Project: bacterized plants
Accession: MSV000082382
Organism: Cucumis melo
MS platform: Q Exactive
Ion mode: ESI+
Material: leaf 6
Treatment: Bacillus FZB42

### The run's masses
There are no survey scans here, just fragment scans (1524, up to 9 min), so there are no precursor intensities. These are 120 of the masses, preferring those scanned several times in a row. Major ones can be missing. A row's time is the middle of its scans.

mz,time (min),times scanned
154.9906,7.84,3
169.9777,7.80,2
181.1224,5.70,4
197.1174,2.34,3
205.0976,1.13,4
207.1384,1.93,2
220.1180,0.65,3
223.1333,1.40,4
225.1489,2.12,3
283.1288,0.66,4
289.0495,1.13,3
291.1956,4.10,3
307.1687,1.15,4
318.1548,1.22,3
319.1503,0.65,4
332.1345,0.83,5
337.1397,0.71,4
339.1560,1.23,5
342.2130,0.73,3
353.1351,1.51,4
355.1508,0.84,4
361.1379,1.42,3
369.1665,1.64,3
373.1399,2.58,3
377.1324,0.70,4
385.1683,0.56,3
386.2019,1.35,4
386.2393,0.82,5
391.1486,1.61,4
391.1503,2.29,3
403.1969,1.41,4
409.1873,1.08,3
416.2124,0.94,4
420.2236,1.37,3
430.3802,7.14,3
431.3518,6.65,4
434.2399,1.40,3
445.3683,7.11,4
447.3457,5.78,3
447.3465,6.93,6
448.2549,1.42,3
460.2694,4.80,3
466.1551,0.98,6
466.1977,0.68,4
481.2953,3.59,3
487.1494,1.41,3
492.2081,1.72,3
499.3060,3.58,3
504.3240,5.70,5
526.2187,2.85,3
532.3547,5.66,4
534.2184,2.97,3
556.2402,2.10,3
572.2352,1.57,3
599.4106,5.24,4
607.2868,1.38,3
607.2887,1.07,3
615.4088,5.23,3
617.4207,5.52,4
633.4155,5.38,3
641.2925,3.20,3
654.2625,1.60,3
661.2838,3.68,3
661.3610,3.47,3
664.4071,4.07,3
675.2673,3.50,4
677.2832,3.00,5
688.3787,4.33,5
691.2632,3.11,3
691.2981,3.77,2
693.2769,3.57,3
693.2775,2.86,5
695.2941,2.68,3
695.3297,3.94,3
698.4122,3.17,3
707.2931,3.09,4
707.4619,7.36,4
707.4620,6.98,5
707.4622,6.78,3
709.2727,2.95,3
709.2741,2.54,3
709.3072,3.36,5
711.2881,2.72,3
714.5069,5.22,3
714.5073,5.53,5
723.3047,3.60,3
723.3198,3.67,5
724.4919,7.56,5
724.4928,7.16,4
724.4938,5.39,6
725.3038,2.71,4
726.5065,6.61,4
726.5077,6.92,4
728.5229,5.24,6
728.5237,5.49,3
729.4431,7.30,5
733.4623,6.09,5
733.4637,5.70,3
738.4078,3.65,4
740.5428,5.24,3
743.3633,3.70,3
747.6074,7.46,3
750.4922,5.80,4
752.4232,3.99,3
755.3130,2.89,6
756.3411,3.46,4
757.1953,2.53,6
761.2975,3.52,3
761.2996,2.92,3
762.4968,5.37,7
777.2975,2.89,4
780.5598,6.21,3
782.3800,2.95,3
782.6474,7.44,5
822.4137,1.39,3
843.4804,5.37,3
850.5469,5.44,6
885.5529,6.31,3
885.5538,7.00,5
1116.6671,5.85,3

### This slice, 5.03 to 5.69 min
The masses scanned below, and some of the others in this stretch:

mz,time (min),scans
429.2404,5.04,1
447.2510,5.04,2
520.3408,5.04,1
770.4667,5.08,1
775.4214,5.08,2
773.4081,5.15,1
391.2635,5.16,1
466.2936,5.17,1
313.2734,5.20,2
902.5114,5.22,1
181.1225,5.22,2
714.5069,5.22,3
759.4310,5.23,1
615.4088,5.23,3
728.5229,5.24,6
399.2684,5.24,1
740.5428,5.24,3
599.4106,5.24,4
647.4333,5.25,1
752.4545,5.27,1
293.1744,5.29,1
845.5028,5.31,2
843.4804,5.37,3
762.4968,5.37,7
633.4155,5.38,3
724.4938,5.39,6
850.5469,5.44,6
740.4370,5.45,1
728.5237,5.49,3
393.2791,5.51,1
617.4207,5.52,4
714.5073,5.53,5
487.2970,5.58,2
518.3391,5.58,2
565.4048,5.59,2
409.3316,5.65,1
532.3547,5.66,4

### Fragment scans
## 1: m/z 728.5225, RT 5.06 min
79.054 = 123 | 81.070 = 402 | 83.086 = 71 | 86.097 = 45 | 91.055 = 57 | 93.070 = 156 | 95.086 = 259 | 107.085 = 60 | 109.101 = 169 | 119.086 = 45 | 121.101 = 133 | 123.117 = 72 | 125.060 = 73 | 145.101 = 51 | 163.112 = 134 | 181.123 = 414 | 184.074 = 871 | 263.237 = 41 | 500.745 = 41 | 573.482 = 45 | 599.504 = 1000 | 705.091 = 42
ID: [M+H]+ of PC 32:3, C40H74NO8P (rule-based lipid annotation).
Peak assignments: 79.054 C6H7+; 81.070 C6H9+; 83.086 C6H11+; 86.097 C5H12N+; 91.055 C7H7+; 93.070 C7H9+; 95.086 C7H11+; 107.085 C8H11+; 109.101 C8H13+; 119.086 C9H11+; 121.101 C9H13+; 123.117 C9H15+; 125.060 C7H9O2+; 145.101 C11H13+; 163.112 C11H15O+; 181.123 C11H17O2+; 184.074 C5H15NO4P+; 263.237 C18H31O+; 599.504 C39H67O4+

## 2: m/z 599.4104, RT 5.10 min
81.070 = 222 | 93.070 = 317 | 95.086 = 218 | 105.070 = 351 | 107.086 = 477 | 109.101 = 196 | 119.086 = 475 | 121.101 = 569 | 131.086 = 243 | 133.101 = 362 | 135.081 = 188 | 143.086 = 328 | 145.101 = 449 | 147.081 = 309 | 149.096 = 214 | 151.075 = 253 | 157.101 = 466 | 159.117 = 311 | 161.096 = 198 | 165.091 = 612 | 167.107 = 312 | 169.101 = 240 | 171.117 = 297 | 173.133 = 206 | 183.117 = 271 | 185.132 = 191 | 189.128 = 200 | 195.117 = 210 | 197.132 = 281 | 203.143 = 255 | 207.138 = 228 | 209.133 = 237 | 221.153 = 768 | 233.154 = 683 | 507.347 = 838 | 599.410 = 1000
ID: The ion is C40H55O4+. Likely class: Prenol lipids.
Peak assignments: 81.070 C6H9+; 93.070 C7H9+; 95.086 C7H11+; 105.070 C8H9+; 107.086 C8H11+; 109.101 C8H13+; 119.086 C9H11+; 121.101 C9H13+; 131.086 C10H11+; 133.101 C10H13+; 135.081 C9H11O+; 143.086 C11H11+; 145.101 C11H13+; 147.081 C10H11O+; 149.096 C10H13O+; 151.075 C9H11O2+; 157.101 C12H13+; 159.117 C12H15+; 161.096 C11H13O+; 165.091 C10H13O2+; 167.107 C10H15O2+; 169.101 C13H13+; 171.117 C13H15+; 173.133 C13H17+; 183.117 C14H15+; 185.132 C14H17+; 189.128 C13H17O+; 195.117 C15H15+; 197.132 C15H17+; 203.143 C14H19O+; 207.138 C13H19O2+; 209.133 C16H17+; 221.153 C14H21O2+; 233.154 C15H21O2+; 507.347 C33H47O4+ loss of C7H8; 599.410 C40H55O4+ (precursor)

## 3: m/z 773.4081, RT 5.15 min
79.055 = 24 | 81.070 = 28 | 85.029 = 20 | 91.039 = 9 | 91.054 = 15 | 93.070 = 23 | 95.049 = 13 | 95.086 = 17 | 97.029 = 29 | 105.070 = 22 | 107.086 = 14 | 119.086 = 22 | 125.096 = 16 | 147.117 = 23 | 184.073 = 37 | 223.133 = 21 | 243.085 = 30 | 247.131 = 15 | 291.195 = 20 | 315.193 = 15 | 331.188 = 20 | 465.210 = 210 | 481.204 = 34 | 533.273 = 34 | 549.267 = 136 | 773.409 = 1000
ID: Best ion formula, uncertain: C40H62NaO13+.
Peak assignments: 79.055 C6H7+; 81.070 C6H9+; 85.029 C4H5O2+; 91.039 C3H7O3+; 91.054 C7H7+; 93.070 C7H9+; 95.049 C6H7O+; 95.086 C7H11+; 97.029 C5H5O2+; 105.070 C8H9+; 107.086 C8H11+; 119.086 C9H11+; 125.096 C8H13O+; 147.117 C11H15+; 223.133 C13H19O3+; 243.085 C9H16NaO6+; 247.131 C13H20NaO3+; 291.195 C18H27O3+; 315.193 C18H28NaO3+; 331.188 C18H28NaO4+; 465.210 C22H34NaO9+; 481.204 C22H34NaO10+; 549.267 C27H42NaO10+; 773.409 C40H62NaO13+ (precursor)

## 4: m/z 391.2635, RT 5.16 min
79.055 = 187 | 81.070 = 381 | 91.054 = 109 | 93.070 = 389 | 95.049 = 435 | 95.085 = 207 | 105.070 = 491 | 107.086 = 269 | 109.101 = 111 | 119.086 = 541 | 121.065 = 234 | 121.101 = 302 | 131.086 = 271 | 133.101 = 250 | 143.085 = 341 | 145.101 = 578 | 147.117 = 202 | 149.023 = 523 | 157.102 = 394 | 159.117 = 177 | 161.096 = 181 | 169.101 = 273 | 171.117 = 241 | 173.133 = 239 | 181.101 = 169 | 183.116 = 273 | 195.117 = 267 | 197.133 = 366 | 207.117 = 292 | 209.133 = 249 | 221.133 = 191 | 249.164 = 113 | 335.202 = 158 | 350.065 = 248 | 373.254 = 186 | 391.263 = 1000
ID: Best ion formula, uncertain: C27H35O2+. A better scan would help confirm this.
Peak assignments: 79.055 C6H7+; 81.070 C6H9+; 91.054 C7H7+; 93.070 C7H9+; 95.049 C6H7O+; 95.085 C7H11+; 105.070 C8H9+; 107.086 C8H11+; 109.101 C8H13+; 119.086 C9H11+; 121.065 C8H9O+; 121.101 C9H13+; 131.086 C10H11+; 133.101 C10H13+; 143.085 C11H11+; 145.101 C11H13+; 147.117 C11H15+; 157.102 C12H13+; 159.117 C12H15+; 161.096 C11H13O+; 169.101 C13H13+; 171.117 C13H15+; 173.133 C13H17+; 181.101 C14H13+; 183.116 C14H15+; 195.117 C15H15+; 197.133 C15H17+; 207.117 C16H15+; 209.133 C16H17+; 221.133 C17H17+; 249.164 C19H21+; 335.202 C23H27O2+ loss of C4H8; 373.254 C27H33O+ loss of H2O; 391.263 C27H35O2+ (precursor)

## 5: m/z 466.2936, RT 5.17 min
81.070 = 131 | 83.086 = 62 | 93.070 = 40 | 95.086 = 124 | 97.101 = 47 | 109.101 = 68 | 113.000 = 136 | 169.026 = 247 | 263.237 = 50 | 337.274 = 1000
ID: [M+NH4]+ of C22H41O7P; a weak lead is CCCCCC=CCC=CCCCCCCCC(=O)OCC(O)COP(=O)(O)OC or something close to it. Likely class: Glycerophospholipids.
Peak assignments: 81.070 C6H9+; 83.086 C6H11+; 93.070 C7H9+; 95.086 C7H11+; 97.101 C7H13+; 109.101 C8H13+; 113.000 CH6O4P+; 169.026 C4H10O5P+; 263.237 C18H31O+; 337.274 C21H37O3+

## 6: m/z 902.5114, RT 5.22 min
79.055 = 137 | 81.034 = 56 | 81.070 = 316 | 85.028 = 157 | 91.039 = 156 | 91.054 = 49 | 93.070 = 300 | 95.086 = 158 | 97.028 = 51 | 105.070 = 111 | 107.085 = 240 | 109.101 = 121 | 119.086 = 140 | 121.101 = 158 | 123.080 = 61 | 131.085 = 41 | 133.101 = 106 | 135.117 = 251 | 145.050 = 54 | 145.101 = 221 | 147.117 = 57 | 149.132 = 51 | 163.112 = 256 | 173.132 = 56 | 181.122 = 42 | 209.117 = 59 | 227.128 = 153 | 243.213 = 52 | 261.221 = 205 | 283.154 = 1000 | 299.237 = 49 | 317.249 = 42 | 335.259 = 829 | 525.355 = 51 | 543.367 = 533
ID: Ion C45H76NO17+, likely [M+NH4]+ of C45H72O17; structure open.
Peak assignments: 79.055 C6H7+; 81.034 C5H5O+; 81.070 C6H9+; 85.028 C4H5O2+; 91.039 C3H7O3+; 91.054 C7H7+; 93.070 C7H9+; 95.086 C7H11+; 97.028 C5H5O2+; 105.070 C8H9+; 107.085 C8H11+; 109.101 C8H13+; 119.086 C9H11+; 121.101 C9H13+; 123.080 C8H11O+; 131.085 C10H11+; 133.101 C10H13+; 135.117 C10H15+; 145.050 C6H9O4+; 145.101 C11H13+; 147.117 C11H15+; 149.132 C11H17+; 163.112 C11H15O+; 173.132 C13H17+; 181.122 C11H17O2+; 209.117 C12H17O3+; 227.128 C12H19O4+; 261.221 C18H29O+; 283.154 C15H23O5+; 299.237 C21H31O+; 317.249 C21H33O2+; 335.259 C21H35O3+; 543.367 C33H51O6+

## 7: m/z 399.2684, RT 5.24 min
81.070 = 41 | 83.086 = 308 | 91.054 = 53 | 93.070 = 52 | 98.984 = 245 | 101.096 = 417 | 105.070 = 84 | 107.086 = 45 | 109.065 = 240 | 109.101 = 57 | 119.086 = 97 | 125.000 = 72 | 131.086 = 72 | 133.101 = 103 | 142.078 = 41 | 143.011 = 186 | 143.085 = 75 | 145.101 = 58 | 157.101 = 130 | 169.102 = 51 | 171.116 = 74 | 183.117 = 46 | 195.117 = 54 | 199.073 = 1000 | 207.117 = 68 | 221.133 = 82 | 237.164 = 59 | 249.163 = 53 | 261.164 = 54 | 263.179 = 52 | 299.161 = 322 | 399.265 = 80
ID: Small ions: 171.116 C13H15+, 169.102 C13H13+, 157.101 C12H13+, 145.101 C11H13+, 143.085 C11H11+, 133.101 C10H13+, 131.086 C10H11+, 119.086 C9H11+, 109.101 C8H13+, 109.065 C7H9O+, 105.070 C8H9+, 101.096 C6H13O+, 93.070 C7H9+, 91.054 C7H7+, 83.086 C6H11+.

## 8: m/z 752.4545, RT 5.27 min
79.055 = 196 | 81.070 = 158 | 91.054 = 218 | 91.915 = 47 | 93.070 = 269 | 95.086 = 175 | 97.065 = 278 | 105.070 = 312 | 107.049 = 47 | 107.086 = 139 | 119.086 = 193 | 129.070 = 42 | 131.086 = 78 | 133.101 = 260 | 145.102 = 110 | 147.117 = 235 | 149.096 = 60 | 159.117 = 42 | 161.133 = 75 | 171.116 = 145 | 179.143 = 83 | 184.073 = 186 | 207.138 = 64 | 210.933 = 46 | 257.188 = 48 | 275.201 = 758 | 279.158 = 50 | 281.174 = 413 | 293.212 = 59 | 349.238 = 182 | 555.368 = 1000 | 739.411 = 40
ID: Best ion formula, uncertain: C40H66NO12+.
Peak assignments: 79.055 C6H7+; 81.070 C6H9+; 91.054 C7H7+; 93.070 C7H9+; 95.086 C7H11+; 97.065 C6H9O+; 105.070 C8H9+; 107.049 C7H7O+; 107.086 C8H11+; 119.086 C9H11+; 129.070 C10H9+; 131.086 C10H11+; 133.101 C10H13+; 145.102 C11H13+; 147.117 C11H15+; 149.096 C10H13O+; 159.117 C12H15+; 161.133 C12H17+; 171.116 C13H15+; 179.143 C12H19O+; 207.138 C13H19O2+; 275.201 C18H27O2+; 281.174 C16H25O4+; 293.212 C18H29O3+; 349.238 C21H33O4+; 555.368 C34H51O6+

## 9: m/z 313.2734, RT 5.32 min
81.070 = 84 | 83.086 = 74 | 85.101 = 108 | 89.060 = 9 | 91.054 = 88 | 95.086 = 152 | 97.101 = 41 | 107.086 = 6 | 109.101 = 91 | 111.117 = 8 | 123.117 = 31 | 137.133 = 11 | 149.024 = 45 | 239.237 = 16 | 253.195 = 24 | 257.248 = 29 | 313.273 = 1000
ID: The ion is C19H37O3+.
Peak assignments: 81.070 C6H9+; 83.086 C6H11+; 85.101 C6H13+; 91.054 C7H7+; 95.086 C7H11+; 97.101 C7H13+; 107.086 C8H11+; 109.101 C8H13+; 111.117 C8H15+; 123.117 C9H15+; 137.133 C10H17+; 239.237 C16H31O+ loss of C3H6O2; 257.248 C16H33O2+ loss of C3H4O; 313.273 C19H37O3+ (precursor)

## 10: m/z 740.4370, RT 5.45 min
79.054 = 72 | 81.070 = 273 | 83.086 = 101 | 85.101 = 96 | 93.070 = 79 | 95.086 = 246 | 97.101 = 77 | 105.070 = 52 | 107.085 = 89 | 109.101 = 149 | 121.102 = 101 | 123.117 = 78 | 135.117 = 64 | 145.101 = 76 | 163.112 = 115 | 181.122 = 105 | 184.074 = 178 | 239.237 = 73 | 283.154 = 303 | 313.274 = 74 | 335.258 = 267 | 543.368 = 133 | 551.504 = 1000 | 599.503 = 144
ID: Small ions: 163.112 C11H15O+, 145.101 C11H13+, 135.117 C10H15+, 123.117 C9H15+, 121.102 C9H13+, 109.101 C8H13+, 107.085 C8H11+, 105.070 C8H9+, 97.101 C7H13+, 95.086 C7H11+, 93.070 C7H9+, 85.101 C6H13+, 83.086 C6H11+, 81.070 C6H9+, 79.054 C6H7+.

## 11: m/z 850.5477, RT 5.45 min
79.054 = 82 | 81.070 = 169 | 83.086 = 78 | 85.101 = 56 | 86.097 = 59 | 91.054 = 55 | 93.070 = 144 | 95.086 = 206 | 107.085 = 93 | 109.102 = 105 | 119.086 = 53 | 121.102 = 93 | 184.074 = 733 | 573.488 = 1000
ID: The ion is C43H81NO13P+.
Peak assignments: 79.054 C6H7+; 81.070 C6H9+; 83.086 C6H11+; 85.101 C6H13+; 91.054 C7H7+; 93.070 C7H9+; 95.086 C7H11+; 107.085 C8H11+; 109.102 C8H13+; 119.086 C9H11+; 121.102 C9H13+; 184.074 C5H15NO4P+; 573.488 C37H65O4+

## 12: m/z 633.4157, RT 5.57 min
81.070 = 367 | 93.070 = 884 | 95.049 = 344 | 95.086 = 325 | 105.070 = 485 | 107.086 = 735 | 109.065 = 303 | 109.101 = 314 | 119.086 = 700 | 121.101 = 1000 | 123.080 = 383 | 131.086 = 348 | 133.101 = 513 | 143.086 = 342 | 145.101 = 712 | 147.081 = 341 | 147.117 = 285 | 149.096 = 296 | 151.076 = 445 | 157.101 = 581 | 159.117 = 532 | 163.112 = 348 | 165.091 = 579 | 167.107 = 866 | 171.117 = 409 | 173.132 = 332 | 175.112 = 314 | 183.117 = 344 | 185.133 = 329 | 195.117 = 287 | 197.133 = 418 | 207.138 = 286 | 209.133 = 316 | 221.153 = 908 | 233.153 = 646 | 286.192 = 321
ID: Best ion formula, uncertain: C40H57O6+.
Peak assignments: 81.070 C6H9+; 93.070 C7H9+; 95.049 C6H7O+; 95.086 C7H11+; 105.070 C8H9+; 107.086 C8H11+; 109.065 C7H9O+; 109.101 C8H13+; 119.086 C9H11+; 121.101 C9H13+; 123.080 C8H11O+; 131.086 C10H11+; 133.101 C10H13+; 143.086 C11H11+; 145.101 C11H13+; 147.081 C10H11O+; 147.117 C11H15+; 149.096 C10H13O+; 151.076 C9H11O2+; 157.101 C12H13+; 159.117 C12H15+; 163.112 C11H15O+; 165.091 C10H13O2+; 167.107 C10H15O2+; 171.117 C13H15+; 173.132 C13H17+; 175.112 C12H15O+; 183.117 C14H15+; 185.133 C14H17+; 195.117 C15H15+; 197.133 C15H17+; 207.138 C13H19O2+; 209.133 C16H17+; 221.153 C14H21O2+; 233.153 C15H21O2+; 286.192 C19H26O2+•

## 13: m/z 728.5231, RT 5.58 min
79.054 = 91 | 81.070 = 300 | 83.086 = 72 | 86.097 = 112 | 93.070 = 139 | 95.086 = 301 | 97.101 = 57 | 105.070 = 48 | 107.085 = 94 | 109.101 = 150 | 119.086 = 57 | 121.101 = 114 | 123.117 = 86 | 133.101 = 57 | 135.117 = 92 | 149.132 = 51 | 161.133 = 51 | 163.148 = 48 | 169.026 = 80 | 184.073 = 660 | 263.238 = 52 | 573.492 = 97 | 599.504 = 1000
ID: Best ion formula, uncertain: C40H75NO8P+.
Peak assignments: 79.054 C6H7+; 81.070 C6H9+; 83.086 C6H11+; 86.097 C5H12N+; 93.070 C7H9+; 95.086 C7H11+; 97.101 C7H13+; 105.070 C8H9+; 107.085 C8H11+; 109.101 C8H13+; 119.086 C9H11+; 121.101 C9H13+; 123.117 C9H15+; 133.101 C10H13+; 135.117 C10H15+; 149.132 C11H17+; 161.133 C12H17+; 163.148 C12H19+; 169.026 C4H10O5P+; 184.073 C5H15NO4P+; 263.238 C18H31O+; 599.504 C39H67O4+

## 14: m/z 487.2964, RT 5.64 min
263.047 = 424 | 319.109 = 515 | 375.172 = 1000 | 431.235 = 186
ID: [M+H]+ of C29H43O4P; best candidate, uncertain: CC(C)(C)c1cc2c(c(C(C)(C)C)c1)OP(=O)(O)Oc1c(cc(C(C)(C)C)cc1C(C)(C)C)C2.
Ranked candidates for C29H43O4P [M+H]+: CC(C)(C)c1cc2c(c(C(C)(C)C)c1)OP(=O)(O)Oc1c(cc(C(C)(C)C)cc1C(C)(C)C)C2 54%; CC(C)(C)c1ccc2c(C(C)(C)C)c1Cc1c(C(C)(C)C)ccc(c1C(C)(C)C)OP(=O)(O)O2 4%; COP1(=O)Oc2c(cc(C(C)(C)C)cc2C(C)(C)C)-c2cc(C(C)(C)C)cc(C(C)(C)C)c2O1 4%; CC(C)(C)c1cc2c(c(C(C)(C)C)c1)Cc1c(cc(C(C)(C)C)cc1C(C)(C)C)OP(=O)(O)O2 4%; not listed 34%
Peak assignments: 263.047 C13H12O4P+; 319.109 C17H20O4P+; 375.172 C21H28O4P+; 431.235 C25H36O4P+ loss of C4H8

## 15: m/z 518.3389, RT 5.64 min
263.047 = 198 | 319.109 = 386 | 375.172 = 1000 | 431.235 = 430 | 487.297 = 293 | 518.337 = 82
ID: Precursor loses CH5N to 487.297. Candidate ion formulas, none certain: C30H49NO4P+, score 0.12.

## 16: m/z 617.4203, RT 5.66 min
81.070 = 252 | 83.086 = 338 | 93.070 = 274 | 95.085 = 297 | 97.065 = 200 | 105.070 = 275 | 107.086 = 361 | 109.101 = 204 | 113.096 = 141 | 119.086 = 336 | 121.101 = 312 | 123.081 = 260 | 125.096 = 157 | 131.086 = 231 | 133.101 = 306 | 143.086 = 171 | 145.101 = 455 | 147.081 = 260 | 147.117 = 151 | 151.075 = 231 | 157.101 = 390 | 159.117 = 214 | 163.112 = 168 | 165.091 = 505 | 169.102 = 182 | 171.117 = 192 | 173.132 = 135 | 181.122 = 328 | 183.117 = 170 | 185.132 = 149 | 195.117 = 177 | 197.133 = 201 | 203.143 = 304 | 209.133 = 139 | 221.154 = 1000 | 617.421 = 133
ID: Ion C40H57O5+, likely [M+H]+ of C40H56O5; structure open.
Peak assignments: 81.070 C6H9+; 83.086 C6H11+; 93.070 C7H9+; 95.085 C7H11+; 97.065 C6H9O+; 105.070 C8H9+; 107.086 C8H11+; 109.101 C8H13+; 113.096 C7H13O+; 119.086 C9H11+; 121.101 C9H13+; 123.081 C8H11O+; 125.096 C8H13O+; 131.086 C10H11+; 133.101 C10H13+; 143.086 C11H11+; 145.101 C11H13+; 147.081 C10H11O+; 147.117 C11H15+; 151.075 C9H11O2+; 157.101 C12H13+; 159.117 C12H15+; 163.112 C11H15O+; 165.091 C10H13O2+; 169.102 C13H13+; 171.117 C13H15+; 173.132 C13H17+; 181.122 C11H17O2+; 183.117 C14H15+; 185.132 C14H17+; 195.117 C15H15+; 197.133 C15H17+; 203.143 C14H19O+; 209.133 C16H17+; 221.154 C14H21O2+; 617.421 C40H57O5+ (precursor)

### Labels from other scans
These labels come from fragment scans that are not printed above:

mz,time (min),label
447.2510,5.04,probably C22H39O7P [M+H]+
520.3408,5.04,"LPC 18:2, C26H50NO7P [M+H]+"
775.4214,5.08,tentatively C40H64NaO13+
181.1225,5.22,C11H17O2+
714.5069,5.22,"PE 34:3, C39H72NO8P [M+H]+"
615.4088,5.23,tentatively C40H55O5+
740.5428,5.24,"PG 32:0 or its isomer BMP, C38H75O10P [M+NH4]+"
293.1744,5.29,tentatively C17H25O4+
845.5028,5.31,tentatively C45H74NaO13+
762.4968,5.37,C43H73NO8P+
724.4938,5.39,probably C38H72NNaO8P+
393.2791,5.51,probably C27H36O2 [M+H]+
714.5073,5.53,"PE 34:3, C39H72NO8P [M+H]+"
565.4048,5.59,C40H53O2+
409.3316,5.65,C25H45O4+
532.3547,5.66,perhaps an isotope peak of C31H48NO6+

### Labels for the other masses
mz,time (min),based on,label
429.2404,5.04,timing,probably [M+H-H2O]+ of the molecule that gives 447.2510 (C22H39O7P)
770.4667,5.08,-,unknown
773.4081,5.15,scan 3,tentatively C40H62NaO13+
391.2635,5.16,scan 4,tentatively C27H35O2+
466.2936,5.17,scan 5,"tentatively CCCCCC=CCC=CCCCCCCCC(=O)OCC(O)COP(=O)(O)OC or an isomer, C22H41O7P [M+NH4]+"
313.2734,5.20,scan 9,C19H37O3+
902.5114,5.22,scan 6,probably C45H72O17 [M+NH4]+
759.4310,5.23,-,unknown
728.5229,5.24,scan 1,"PC 32:3, C40H74NO8P [M+H]+"
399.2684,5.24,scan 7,unknown
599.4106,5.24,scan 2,C40H55O4+
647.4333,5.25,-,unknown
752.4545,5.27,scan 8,tentatively C40H66NO12+
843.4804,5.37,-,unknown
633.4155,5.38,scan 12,tentatively C40H57O6+
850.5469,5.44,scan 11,C43H81NO13P+
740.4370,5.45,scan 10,unknown
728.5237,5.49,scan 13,tentatively C40H75NO8P+
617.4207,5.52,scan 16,probably C40H56O5 [M+H]+
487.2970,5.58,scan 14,"tentatively CC(C)(C)c1cc2c(c(C(C)(C)C)c1)OP(=O)(O)Oc1c(cc(C(C)(C)C)cc1C(C)(C)C)C2, C29H43O4P [M+H]+, usually a lab contaminant"
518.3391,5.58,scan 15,unknown

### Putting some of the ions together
- At 5.04 min, 2 masses probably come from one molecule, C22H39O7P: 447.2510 [M+H]+ and 429.2404 [M+H-H2O]+.